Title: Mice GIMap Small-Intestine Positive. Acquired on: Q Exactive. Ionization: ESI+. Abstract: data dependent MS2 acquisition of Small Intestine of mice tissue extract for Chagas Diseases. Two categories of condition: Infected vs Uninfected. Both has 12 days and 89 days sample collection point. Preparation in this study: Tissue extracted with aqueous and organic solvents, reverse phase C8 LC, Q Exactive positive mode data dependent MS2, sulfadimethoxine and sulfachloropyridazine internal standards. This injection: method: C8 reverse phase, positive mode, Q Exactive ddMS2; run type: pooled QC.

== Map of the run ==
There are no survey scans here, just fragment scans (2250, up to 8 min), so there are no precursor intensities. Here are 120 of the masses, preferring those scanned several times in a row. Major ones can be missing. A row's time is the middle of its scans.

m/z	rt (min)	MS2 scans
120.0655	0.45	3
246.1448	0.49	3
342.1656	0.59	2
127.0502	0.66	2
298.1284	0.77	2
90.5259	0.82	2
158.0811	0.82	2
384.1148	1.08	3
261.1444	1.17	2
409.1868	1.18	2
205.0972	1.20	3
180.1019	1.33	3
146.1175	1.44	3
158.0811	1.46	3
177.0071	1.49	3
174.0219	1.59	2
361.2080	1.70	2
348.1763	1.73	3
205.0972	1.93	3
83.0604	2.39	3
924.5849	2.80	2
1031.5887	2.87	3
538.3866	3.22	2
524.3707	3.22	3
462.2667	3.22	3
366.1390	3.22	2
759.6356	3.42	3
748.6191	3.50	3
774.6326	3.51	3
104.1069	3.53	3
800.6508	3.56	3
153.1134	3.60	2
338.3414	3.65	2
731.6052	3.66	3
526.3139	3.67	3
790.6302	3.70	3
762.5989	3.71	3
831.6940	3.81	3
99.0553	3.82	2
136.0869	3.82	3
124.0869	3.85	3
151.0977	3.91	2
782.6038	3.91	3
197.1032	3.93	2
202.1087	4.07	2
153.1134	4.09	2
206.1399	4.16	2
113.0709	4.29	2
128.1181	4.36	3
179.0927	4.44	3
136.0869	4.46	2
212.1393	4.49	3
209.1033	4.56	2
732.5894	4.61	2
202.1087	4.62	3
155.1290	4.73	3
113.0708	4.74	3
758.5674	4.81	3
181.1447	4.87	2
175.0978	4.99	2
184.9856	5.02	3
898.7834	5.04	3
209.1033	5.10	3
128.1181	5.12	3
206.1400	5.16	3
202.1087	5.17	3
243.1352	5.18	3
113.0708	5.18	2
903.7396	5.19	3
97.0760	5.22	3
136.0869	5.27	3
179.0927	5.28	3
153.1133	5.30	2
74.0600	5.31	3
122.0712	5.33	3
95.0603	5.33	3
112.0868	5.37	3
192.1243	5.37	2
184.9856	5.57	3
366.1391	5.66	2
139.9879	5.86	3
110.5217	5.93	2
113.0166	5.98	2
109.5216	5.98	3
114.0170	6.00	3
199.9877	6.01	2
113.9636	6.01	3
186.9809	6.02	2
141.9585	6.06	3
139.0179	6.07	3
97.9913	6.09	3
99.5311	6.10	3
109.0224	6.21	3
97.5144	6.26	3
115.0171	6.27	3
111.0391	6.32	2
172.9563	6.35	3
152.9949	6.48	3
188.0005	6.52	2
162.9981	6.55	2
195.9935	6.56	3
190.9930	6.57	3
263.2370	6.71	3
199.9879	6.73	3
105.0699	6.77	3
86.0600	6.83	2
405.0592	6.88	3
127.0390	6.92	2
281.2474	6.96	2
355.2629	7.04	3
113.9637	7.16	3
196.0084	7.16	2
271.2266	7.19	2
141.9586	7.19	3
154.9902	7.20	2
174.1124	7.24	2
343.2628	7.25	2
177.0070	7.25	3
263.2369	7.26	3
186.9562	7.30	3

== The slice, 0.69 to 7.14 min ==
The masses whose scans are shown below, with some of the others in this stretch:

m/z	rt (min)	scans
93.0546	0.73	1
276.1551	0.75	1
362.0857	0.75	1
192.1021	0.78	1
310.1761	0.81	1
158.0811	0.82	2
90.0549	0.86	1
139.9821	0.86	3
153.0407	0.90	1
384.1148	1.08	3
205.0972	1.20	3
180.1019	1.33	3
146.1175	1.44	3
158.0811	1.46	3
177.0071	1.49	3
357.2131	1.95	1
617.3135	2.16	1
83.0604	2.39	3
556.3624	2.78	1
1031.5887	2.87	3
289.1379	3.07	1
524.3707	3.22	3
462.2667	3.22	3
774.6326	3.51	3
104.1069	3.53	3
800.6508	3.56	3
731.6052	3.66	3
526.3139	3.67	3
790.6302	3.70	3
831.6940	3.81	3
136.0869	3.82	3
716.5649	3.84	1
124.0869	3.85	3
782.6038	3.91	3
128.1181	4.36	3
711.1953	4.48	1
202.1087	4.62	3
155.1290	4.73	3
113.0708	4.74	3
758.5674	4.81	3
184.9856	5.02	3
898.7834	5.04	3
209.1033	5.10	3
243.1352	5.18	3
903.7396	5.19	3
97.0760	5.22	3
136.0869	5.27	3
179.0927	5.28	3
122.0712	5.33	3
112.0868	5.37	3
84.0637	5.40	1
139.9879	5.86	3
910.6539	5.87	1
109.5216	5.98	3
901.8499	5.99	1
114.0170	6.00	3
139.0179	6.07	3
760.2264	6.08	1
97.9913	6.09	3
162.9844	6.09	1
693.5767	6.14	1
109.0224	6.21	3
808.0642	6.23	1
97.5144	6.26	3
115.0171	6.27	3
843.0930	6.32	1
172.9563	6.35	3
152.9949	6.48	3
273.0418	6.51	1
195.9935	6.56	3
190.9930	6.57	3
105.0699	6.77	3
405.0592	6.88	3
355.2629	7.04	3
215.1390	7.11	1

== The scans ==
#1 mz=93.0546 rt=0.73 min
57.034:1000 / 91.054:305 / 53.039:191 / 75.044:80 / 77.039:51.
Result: Likely Glycerol, OCC(O)CO (C3H8O3, [M+H]+).
Chance of each structure for C3H8O3 [M+H]+:
  Glycerol, OCC(O)CO, p=76%
  something else, p=24%
Peaks:
  75.044 C3H7O2+ (loss of H2O)
  57.034 C3H5O+ (loss of 2 H2O)

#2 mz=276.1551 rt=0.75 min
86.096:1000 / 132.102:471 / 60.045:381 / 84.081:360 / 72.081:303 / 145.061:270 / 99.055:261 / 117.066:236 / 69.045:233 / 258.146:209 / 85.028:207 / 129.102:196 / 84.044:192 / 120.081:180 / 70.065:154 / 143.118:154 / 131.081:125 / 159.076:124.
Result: Likely formula C11H21N3O5 ([M+H]+, ion C11H22N3O5+). Class: Carboxylic acids and derivatives. A better scan would help confirm this.
Chance of each structure for C11H21N3O5 [M+H]+:
  Ser-Gly-Ile, CCC(C)C(NC(=O)CNC(=O)C(N)CO)C(=O)O, p=12%
  Ser-Gly-Leu, CC(C)CC(NC(=O)CNC(=O)C(N)CO)C(=O)O, p=11%
  something else, p=77%
Peaks:
  258.146 C11H20N3O4+ (loss of H2O)
  159.076 C6H11N2O3+ (loss of C5H11NO2)
  145.061 C5H9N2O3+ (loss of C6H13NO2)
  143.118 C7H15N2O+ (loss of C4H7NO4)
  132.102 C6H14NO2+ (loss of C5H8N2O3)
  131.081 C5H11N2O2+ (loss of C6H11NO3)
  129.102 C6H13N2O+ (loss of C5H9NO4)
  120.081 C8H10N+
  117.066 C4H9N2O2+ (loss of C7H13NO3)
  99.055 C4H7N2O+ (loss of C7H15NO4)
  86.096 C5H12N+ (loss of C6H10N2O5)
  85.028 C4H5O2+ (loss of C7H17N3O3)
  84.081 C5H10N+ (loss of C6H12N2O5)
  84.044 C4H6NO+ (loss of C7H16N2O4)
  72.081 C4H10N+
  70.065 C4H8N+
  69.045 C3H5N2+
  60.045 C2H6NO+

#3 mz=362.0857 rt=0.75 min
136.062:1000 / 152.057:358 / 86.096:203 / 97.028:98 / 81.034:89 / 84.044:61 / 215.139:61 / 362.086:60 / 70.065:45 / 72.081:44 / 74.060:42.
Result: Best ion formula, uncertain: C11H17N5O7P+.
Peaks:
  362.086 C11H17N5O7P+ precursor
  152.057 C5H6N5O+
  136.062 C5H6N5+
  97.028 C5H5O2+
  86.096 C5H12N+
  84.044 C4H6NO+
  81.034 C5H5O+
  74.060 C3H8NO+
  72.081 C4H10N+
  70.065 C4H8N+

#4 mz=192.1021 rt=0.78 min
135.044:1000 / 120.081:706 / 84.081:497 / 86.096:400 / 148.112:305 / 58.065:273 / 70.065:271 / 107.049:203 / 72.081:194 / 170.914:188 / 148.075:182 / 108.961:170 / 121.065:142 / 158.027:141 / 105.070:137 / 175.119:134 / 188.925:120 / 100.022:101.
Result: Best ion formula, uncertain: C11H14NO2+.
Peaks:
  148.112 C10H14N+ (loss of CO2)
  148.075 C9H10NO+ (loss of C2H4O)
  135.044 C8H7O2+ (loss of C3H7N)
  121.065 C8H9O+ (loss of C3H5NO)
  120.081 C8H10N+ (loss of C3H4O2)
  107.049 C7H7O+ (loss of C4H7NO)
  105.070 C8H9+ (loss of C3H5NO2)
  84.081 C5H10N+ (loss of C6H4O2)
  72.081 C4H10N+ (loss of C7H4O2)
  70.065 C4H8N+ (loss of C7H6O2)
  58.065 C3H8N+ (loss of C8H6O2)

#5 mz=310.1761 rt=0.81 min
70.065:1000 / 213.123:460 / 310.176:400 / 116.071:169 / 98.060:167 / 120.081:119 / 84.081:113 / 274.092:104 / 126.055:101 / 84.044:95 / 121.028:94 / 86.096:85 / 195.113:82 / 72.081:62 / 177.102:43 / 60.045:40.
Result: Likely Pro-Pro-Pro, O=C(O)C1CCCN1C(=O)C1CCCN1C(=O)C1CCCN1 or a close isomer (C15H23N3O4, [M+H]+). Class: Polypeptides.
Peaks:
  310.176 C15H24N3O4+ precursor
  213.123 C10H17N2O3+ (loss of C5H7NO)
  195.113 C10H15N2O2+ (loss of C5H9NO2)
  177.102 C10H13N2O+ (loss of C5H11NO3)
  126.055 C6H8NO2+ (loss of C9H16N2O2)
  121.028 C7H5O2+ (loss of C8H19N3O2)
  120.081 C8H10N+ (loss of C7H14N2O4)
  116.071 C5H10NO2+ (loss of C10H14N2O2)
  98.060 C5H8NO+
  86.096 C5H12N+
  84.081 C5H10N+
  84.044 C4H6NO+
  72.081 C4H10N+
  70.065 C4H8N+
  60.045 C2H6NO+

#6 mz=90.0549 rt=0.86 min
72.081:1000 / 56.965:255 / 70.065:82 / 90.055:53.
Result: Composition C3H8NO2+; not identified further. Much of the strong signal is not assigned to this ion.

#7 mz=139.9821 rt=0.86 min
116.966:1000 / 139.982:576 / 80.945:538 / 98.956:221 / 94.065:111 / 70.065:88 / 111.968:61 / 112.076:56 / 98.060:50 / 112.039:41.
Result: Reads as inorganic or metal-containing ion.

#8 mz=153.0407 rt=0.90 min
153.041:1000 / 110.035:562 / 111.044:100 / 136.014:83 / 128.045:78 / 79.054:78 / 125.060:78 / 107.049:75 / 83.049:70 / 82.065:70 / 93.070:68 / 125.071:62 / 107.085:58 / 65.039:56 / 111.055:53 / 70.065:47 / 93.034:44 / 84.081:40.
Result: Likely formula C5H4N4O2 ([M+H]+, ion C5H5N4O2+).

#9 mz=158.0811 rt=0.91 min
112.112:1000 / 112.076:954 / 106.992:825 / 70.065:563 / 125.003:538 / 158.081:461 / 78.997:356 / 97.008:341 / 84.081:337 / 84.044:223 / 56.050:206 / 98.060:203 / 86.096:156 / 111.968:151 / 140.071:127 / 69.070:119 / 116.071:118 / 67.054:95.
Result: Composition C7H12NO3+; not identified further.

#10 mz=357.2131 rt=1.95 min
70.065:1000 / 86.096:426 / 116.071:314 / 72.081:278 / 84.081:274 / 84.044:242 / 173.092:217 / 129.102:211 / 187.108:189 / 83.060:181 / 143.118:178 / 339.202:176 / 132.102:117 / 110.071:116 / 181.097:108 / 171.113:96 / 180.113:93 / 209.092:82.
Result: [M+H]+ of C16H28N4O5; a weak lead is Gln-Leu-Pro, CC(C)CC(NC(=O)C(N)CCC(N)=O)C(=O)N1CCCC1C(=O)O or something close to it.
Peaks:
  339.202 C16H27N4O4+ (loss of H2O)
  209.092 C10H13N2O3+ (loss of C6H16N2O2)
  187.108 C8H15N2O3+ (loss of C8H14N2O2)
  181.097 C9H13N2O2+ (loss of C7H16N2O3)
  180.113 C9H14N3O+ (loss of C7H15NO4)
  173.092 C7H13N2O3+ (loss of C9H16N2O2)
  171.113 C8H15N2O2+ (loss of C8H14N2O3)
  143.118 C7H15N2O+
  132.102 C6H14NO2+
  129.102 C6H13N2O+
  116.071 C5H10NO2+
  110.071 C5H8N3+
  86.096 C5H12N+
  84.081 C5H10N+
  84.044 C4H6NO+
  83.060 C4H7N2+
  72.081 C4H10N+
  70.065 C4H8N+

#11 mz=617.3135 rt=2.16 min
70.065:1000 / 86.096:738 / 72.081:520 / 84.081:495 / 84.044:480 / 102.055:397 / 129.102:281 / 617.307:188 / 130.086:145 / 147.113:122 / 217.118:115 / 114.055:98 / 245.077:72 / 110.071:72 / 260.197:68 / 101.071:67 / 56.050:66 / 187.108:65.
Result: Tentative formulas, best first: C26H45N6O11+, score 0.65. If right, neutral C26H44N6O11, [M+H]+. Assuming C26H45N6O11+: assigned product ions: 260.197 C12H26N3O3+, 245.077 C9H13N2O6+, 217.118 C9H17N2O4+, 187.108 C8H15N2O3+, 147.113 C6H15N2O2+, 130.086 C6H12NO2+, 129.102 C6H13N2O+, 114.055 C5H8NO2+, 110.071 C5H8N3+, 102.055 C4H8NO2+, 101.071 C4H9N2O+, 86.096 C5H12N+, 84.081 C5H10N+, 84.044 C4H6NO+, 72.081 C4H10N+, 70.065 C4H8N+, 56.050 C3H6N+. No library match.

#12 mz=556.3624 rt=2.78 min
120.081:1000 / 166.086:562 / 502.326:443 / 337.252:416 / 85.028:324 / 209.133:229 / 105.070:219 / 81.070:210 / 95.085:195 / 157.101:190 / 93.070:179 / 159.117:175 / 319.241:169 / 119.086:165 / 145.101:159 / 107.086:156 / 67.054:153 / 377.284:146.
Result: Likely Phe-CA, CC(CCC(=O)NC(Cc1ccccc1)C(=O)O)C1CCC2C3C(O)CC4CC(O)CCC4(C)C3CC(O)C12C (C33H49NO6, [M+H]+). Class: Steroids and steroid derivatives.
Chance of each structure for C33H49NO6 [M+H]+:
  Phe-CA, CC(CCC(=O)NC(Cc1ccccc1)C(=O)O)C1CCC2C3C(O)CC4CC(O)CCC4(C)C3CC(O)C12C, p=77%
  something else, p=23%
Peaks:
  377.284 C27H37O+ (loss of C6H13NO5)
  337.252 C24H33O+
  319.241 C24H31+
  209.133 C16H17+
  166.086 C9H12NO2+ (piece *NC(Cc1ccccc1)C(=O)O)
  159.117 C12H15+
  157.101 C12H13+
  145.101 C11H13+
  120.081 C8H10N+ phenylalanine immonium
  119.086 C9H11+
  107.086 C8H11+
  105.070 C8H9+
  95.085 C7H11+
  93.070 C7H9+ (piece *Cc1ccccc1)
  85.028 C4H5O2+
  81.070 C6H9+
  67.054 C5H7+

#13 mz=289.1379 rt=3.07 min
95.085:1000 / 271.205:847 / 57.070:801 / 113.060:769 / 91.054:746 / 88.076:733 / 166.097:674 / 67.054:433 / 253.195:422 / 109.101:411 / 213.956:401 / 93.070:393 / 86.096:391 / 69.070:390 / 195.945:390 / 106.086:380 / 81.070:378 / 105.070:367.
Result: Low-mass fragments fit 166.097 C8H12N3O+, 113.060 C6H9O2+, 109.101 C8H13+, 106.086 C4H12NO2+, 105.070 C8H9+, 95.085 C7H11+, 93.070 C7H9+, 91.054 C7H7+, 88.076 C4H10NO+, 86.096 C5H12N+, 81.070 C6H9+, 69.070 C5H9+, 67.054 C5H7+, 57.070 C4H9+. Often a marker: 91.054 (benzyl or tropylium), 86.096 (leucine or isoleucine immonium); isomers are possible. Formula: undetermined. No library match.

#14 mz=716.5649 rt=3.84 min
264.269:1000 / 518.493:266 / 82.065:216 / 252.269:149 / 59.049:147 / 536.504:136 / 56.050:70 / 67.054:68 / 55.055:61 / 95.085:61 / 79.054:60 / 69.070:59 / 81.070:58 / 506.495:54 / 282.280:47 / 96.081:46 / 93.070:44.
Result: Probably HexCer 34:1;O3, C40H77NO9, as [M+H]+.
Peaks:
  536.504 C34H66NO3+ (loss of C6H12O6)
  518.493 C34H64NO2+ (loss of C6H14O7)
  282.280 C18H36NO+
  264.269 C18H34N+
  252.269 C17H34N+
  96.081 C6H10N+
  95.085 C7H11+
  93.070 C7H9+
  82.065 C5H8N+
  81.070 C6H9+
  79.054 C6H7+
  69.070 C5H9+
  67.054 C5H7+
  59.049 C3H7O+
  56.050 C3H6N+
  55.055 C4H7+

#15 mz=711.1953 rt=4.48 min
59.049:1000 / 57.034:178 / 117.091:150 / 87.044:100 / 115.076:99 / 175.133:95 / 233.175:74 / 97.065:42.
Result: Low-mass fragments fit 117.091 C6H13O2+, 115.076 C6H11O2+, 87.044 C4H7O2+, 59.049 C3H7O+, 57.034 C3H5O+. Tentative formulas, best first: C26H40NaO21+, score 0.50; C21H44O24P+, score 0.21; C28H39O21+, score 0.18. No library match.

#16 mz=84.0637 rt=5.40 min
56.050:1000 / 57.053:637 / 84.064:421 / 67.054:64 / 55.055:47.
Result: Neutral losses: HCN to 57.053. Formula: undetermined. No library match.

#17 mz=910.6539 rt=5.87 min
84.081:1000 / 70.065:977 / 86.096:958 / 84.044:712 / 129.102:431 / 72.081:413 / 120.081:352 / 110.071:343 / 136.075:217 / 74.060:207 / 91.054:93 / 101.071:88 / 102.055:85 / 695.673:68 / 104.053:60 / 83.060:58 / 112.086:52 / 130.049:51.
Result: Low-mass fragments fit 136.075 C8H10NO+, 129.102 C6H13N2O+, 120.081 C8H10N+, 110.071 C5H8N3+, 102.055 C4H8NO2+, 101.071 C4H9N2O+, 91.054 C7H7+, 86.096 C5H12N+, 84.081 C5H10N+, 84.044 C4H6NO+, 83.060 C4H7N2+, 74.060 C3H8NO+, 72.081 C4H10N+, 70.065 C4H8N+. Often a marker: 136.075 (tyrosine immonium), 120.081 (phenylalanine immonium), 110.071 (histidine immonium); isomers are possible. Formula: undetermined. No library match.

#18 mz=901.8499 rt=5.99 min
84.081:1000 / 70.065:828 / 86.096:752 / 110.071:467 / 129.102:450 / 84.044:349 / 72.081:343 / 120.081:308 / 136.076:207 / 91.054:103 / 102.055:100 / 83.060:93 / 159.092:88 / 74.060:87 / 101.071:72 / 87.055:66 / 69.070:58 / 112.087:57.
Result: Low-mass fragments fit 159.092 C10H11N2+, 136.076 C8H10NO+, 129.102 C6H13N2O+, 120.081 C8H10N+, 112.087 C5H10N3+, 110.071 C5H8N3+, 102.055 C4H8NO2+, 101.071 C4H9N2O+, 91.054 C7H7+, 87.055 C3H7N2O+, 86.096 C5H12N+, 84.081 C5H10N+, 84.044 C4H6NO+, 83.060 C4H7N2+, 74.060 C3H8NO+, 72.081 C4H10N+, 70.065 C4H8N+, 69.070 C5H9+. Often a marker: 136.076 (tyrosine immonium), 120.081 (phenylalanine immonium), 110.071 (histidine immonium); isomers are possible. Formula: undetermined. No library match.

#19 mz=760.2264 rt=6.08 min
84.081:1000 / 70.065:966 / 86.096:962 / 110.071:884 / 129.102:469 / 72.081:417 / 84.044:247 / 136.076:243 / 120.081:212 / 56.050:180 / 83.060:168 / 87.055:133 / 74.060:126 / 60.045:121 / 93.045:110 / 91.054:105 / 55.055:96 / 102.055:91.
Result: Low-mass fragments fit 136.076 C8H10NO+, 129.102 C6H13N2O+, 120.081 C8H10N+, 110.071 C5H8N3+, 102.055 C4H8NO2+, 93.045 C5H5N2+, 91.054 C7H7+, 87.055 C3H7N2O+, 86.096 C5H12N+, 84.081 C5H10N+, 84.044 C4H6NO+, 83.060 C4H7N2+, 74.060 C3H8NO+, 72.081 C4H10N+, 70.065 C4H8N+, 60.045 C2H6NO+, 56.050 C3H6N+, 55.055 C4H7+. Often a marker: 136.076 (tyrosine immonium), 120.081 (phenylalanine immonium), 110.071 (histidine immonium); isomers are possible. Formula: undetermined. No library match.

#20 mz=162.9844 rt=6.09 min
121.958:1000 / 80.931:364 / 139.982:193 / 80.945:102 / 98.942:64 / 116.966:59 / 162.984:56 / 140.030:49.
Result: Reads as inorganic or metal-containing ion.

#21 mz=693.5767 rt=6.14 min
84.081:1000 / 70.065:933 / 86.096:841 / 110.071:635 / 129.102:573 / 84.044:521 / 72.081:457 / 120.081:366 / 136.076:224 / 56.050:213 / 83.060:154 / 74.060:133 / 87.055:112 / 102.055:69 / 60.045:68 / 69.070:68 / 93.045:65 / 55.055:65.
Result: Tentative formulas, best first: C41H77N2O6+, score 0.53. Assuming C41H77N2O6+: peaks explained: 136.076 C8H10NO+, 129.102 C6H13N2O+, 120.081 C8H10N+, 102.055 C4H8NO2+, 93.045 C5H5N2+, 87.055 C3H7N2O+, 86.096 C5H12N+, 84.081 C5H10N+, 84.044 C4H6NO+, 83.060 C4H7N2+, 74.060 C3H8NO+, 72.081 C4H10N+, 70.065 C4H8N+, 69.070 C5H9+, 60.045 C2H6NO+, 56.050 C3H6N+, 55.055 C4H7+. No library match.

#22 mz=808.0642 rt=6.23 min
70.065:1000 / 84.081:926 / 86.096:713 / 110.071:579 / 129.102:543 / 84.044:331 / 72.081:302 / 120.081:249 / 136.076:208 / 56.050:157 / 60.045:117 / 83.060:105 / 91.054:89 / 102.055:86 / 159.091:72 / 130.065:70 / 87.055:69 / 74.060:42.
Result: Low-mass fragments fit 136.076 C8H10NO+, 130.065 C9H8N+, 129.102 C6H13N2O+, 120.081 C8H10N+, 110.071 C5H8N3+, 102.055 C4H8NO2+, 91.054 C7H7+, 87.055 C3H7N2O+, 86.096 C5H12N+, 84.081 C5H10N+, 84.044 C4H6NO+, 83.060 C4H7N2+, 72.081 C4H10N+, 70.065 C4H8N+, 60.045 C2H6NO+, 56.050 C3H6N+. Often a marker: 136.076 (tyrosine immonium), 120.081 (phenylalanine immonium), 110.071 (histidine immonium); isomers are possible. Formula: undetermined. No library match.

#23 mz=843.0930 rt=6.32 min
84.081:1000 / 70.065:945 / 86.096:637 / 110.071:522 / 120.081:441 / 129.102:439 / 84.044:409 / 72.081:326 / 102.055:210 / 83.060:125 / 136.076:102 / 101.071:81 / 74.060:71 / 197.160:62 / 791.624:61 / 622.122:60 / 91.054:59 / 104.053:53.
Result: Low-mass fragments fit 136.076 C8H10NO+, 129.102 C6H13N2O+, 120.081 C8H10N+, 110.071 C5H8N3+, 102.055 C4H8NO2+, 101.071 C4H9N2O+, 91.054 C7H7+, 86.096 C5H12N+, 84.081 C5H10N+, 84.044 C4H6NO+, 83.060 C4H7N2+, 74.060 C3H8NO+, 72.081 C4H10N+, 70.065 C4H8N+. Often a marker: 120.081 (phenylalanine immonium), 110.071 (histidine immonium), 86.096 (leucine or isoleucine immonium); isomers are possible. Formula: undetermined. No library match.

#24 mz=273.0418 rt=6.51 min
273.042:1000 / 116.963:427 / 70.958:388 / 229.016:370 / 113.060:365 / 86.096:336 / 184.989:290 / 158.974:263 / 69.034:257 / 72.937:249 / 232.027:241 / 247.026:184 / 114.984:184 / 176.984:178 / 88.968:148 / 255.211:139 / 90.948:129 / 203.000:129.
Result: Reads as iron adduct ion (FeC10H17O5+).

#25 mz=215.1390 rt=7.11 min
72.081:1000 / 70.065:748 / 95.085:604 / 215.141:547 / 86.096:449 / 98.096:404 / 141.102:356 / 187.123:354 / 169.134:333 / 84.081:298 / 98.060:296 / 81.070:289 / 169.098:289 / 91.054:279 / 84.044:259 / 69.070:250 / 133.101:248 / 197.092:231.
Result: Neutral losses: CH2O2 to 169.134, C2H6O to 169.098, C5H7NO3 to 86.096. Tentative formulas, best first: C10H19N2O3+, score 0.88. If right, neutral C10H18N2O3, [M+H]+. Assuming C10H19N2O3+: fragments: 169.134 C9H17N2O+, 169.098 C8H13N2O2+, 141.102 C7H13N2O+, 98.096 C6H12N+, 98.060 C5H8NO+, 95.085 C7H11+, 91.054 C7H7+, 86.096 C5H12N+, 84.081 C5H10N+, 84.044 C4H6NO+, 81.070 C6H9+, 72.081 C4H10N+, 70.065 C4H8N+, 69.070 C5H9+. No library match.

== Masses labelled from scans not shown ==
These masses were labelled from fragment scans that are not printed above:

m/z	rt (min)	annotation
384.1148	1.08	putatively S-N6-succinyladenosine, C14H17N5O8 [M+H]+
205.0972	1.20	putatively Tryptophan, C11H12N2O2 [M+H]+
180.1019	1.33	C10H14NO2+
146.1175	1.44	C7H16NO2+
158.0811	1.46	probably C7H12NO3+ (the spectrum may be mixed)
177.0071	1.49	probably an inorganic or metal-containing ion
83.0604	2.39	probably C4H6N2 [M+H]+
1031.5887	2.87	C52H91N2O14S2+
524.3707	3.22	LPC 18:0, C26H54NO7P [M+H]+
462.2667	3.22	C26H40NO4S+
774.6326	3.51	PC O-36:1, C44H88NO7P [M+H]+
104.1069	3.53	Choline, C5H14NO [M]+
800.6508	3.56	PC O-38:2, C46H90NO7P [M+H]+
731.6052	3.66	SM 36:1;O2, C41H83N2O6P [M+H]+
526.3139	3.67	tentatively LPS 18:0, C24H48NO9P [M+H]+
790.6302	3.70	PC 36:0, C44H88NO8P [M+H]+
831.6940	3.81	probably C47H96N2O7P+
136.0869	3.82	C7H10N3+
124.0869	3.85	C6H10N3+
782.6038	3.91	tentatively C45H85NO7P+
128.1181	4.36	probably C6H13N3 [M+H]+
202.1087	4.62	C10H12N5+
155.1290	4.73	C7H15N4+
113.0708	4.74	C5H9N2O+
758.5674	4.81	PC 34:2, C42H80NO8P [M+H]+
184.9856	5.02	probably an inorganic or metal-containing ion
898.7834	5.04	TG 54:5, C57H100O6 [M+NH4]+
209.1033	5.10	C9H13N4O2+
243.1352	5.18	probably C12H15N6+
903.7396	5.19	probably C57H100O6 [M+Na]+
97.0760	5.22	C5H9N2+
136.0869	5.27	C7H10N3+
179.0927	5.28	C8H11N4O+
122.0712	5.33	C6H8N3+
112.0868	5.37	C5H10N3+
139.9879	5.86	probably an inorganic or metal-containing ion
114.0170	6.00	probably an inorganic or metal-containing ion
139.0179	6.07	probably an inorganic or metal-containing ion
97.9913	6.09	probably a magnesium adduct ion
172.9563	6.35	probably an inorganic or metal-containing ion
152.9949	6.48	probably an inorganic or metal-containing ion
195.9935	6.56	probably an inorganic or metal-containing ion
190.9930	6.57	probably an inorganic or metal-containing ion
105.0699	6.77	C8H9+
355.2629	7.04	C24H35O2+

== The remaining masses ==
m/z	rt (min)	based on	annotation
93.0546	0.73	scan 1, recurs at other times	likely Glycerol, C3H8O3 [M+H]+ (perhaps background, or a peak's tail)
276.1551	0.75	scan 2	probably C11H21N3O5 [M+H]+
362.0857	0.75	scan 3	tentatively C11H17N5O7P+
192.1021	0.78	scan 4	tentatively C11H14NO2+
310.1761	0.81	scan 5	likely Pro-Pro-Pro or an isomer, C15H23N3O4 [M+H]+
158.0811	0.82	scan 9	probably C7H12NO3+
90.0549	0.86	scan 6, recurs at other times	probably C3H8NO2+ (the spectrum may be mixed) (perhaps background, or a peak's tail)
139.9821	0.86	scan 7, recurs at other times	probably an inorganic or metal-containing ion (perhaps background, or a peak's tail)
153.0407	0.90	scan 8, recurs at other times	probably C5H4N4O2 [M+H]+ (perhaps background, or a peak's tail)
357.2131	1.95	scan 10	tentatively Gln-Leu-Pro or an isomer, C16H28N4O5 [M+H]+
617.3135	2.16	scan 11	not assigned
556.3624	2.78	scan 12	likely Phe-CA, C33H49NO6 [M+H]+
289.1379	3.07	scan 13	not assigned
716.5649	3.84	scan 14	likely HexCer 34:1;O3, C40H77NO9 [M+H]+
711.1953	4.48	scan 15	not assigned
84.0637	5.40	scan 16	not assigned
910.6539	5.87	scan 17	not assigned
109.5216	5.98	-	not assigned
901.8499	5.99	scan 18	not assigned
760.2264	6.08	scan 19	not assigned
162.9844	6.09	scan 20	probably an inorganic or metal-containing ion
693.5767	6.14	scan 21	not assigned
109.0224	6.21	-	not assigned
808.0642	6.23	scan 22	not assigned
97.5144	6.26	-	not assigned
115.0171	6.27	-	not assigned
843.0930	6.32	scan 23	not assigned
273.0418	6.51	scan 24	probably an iron adduct ion
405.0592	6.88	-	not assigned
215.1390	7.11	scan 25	not assigned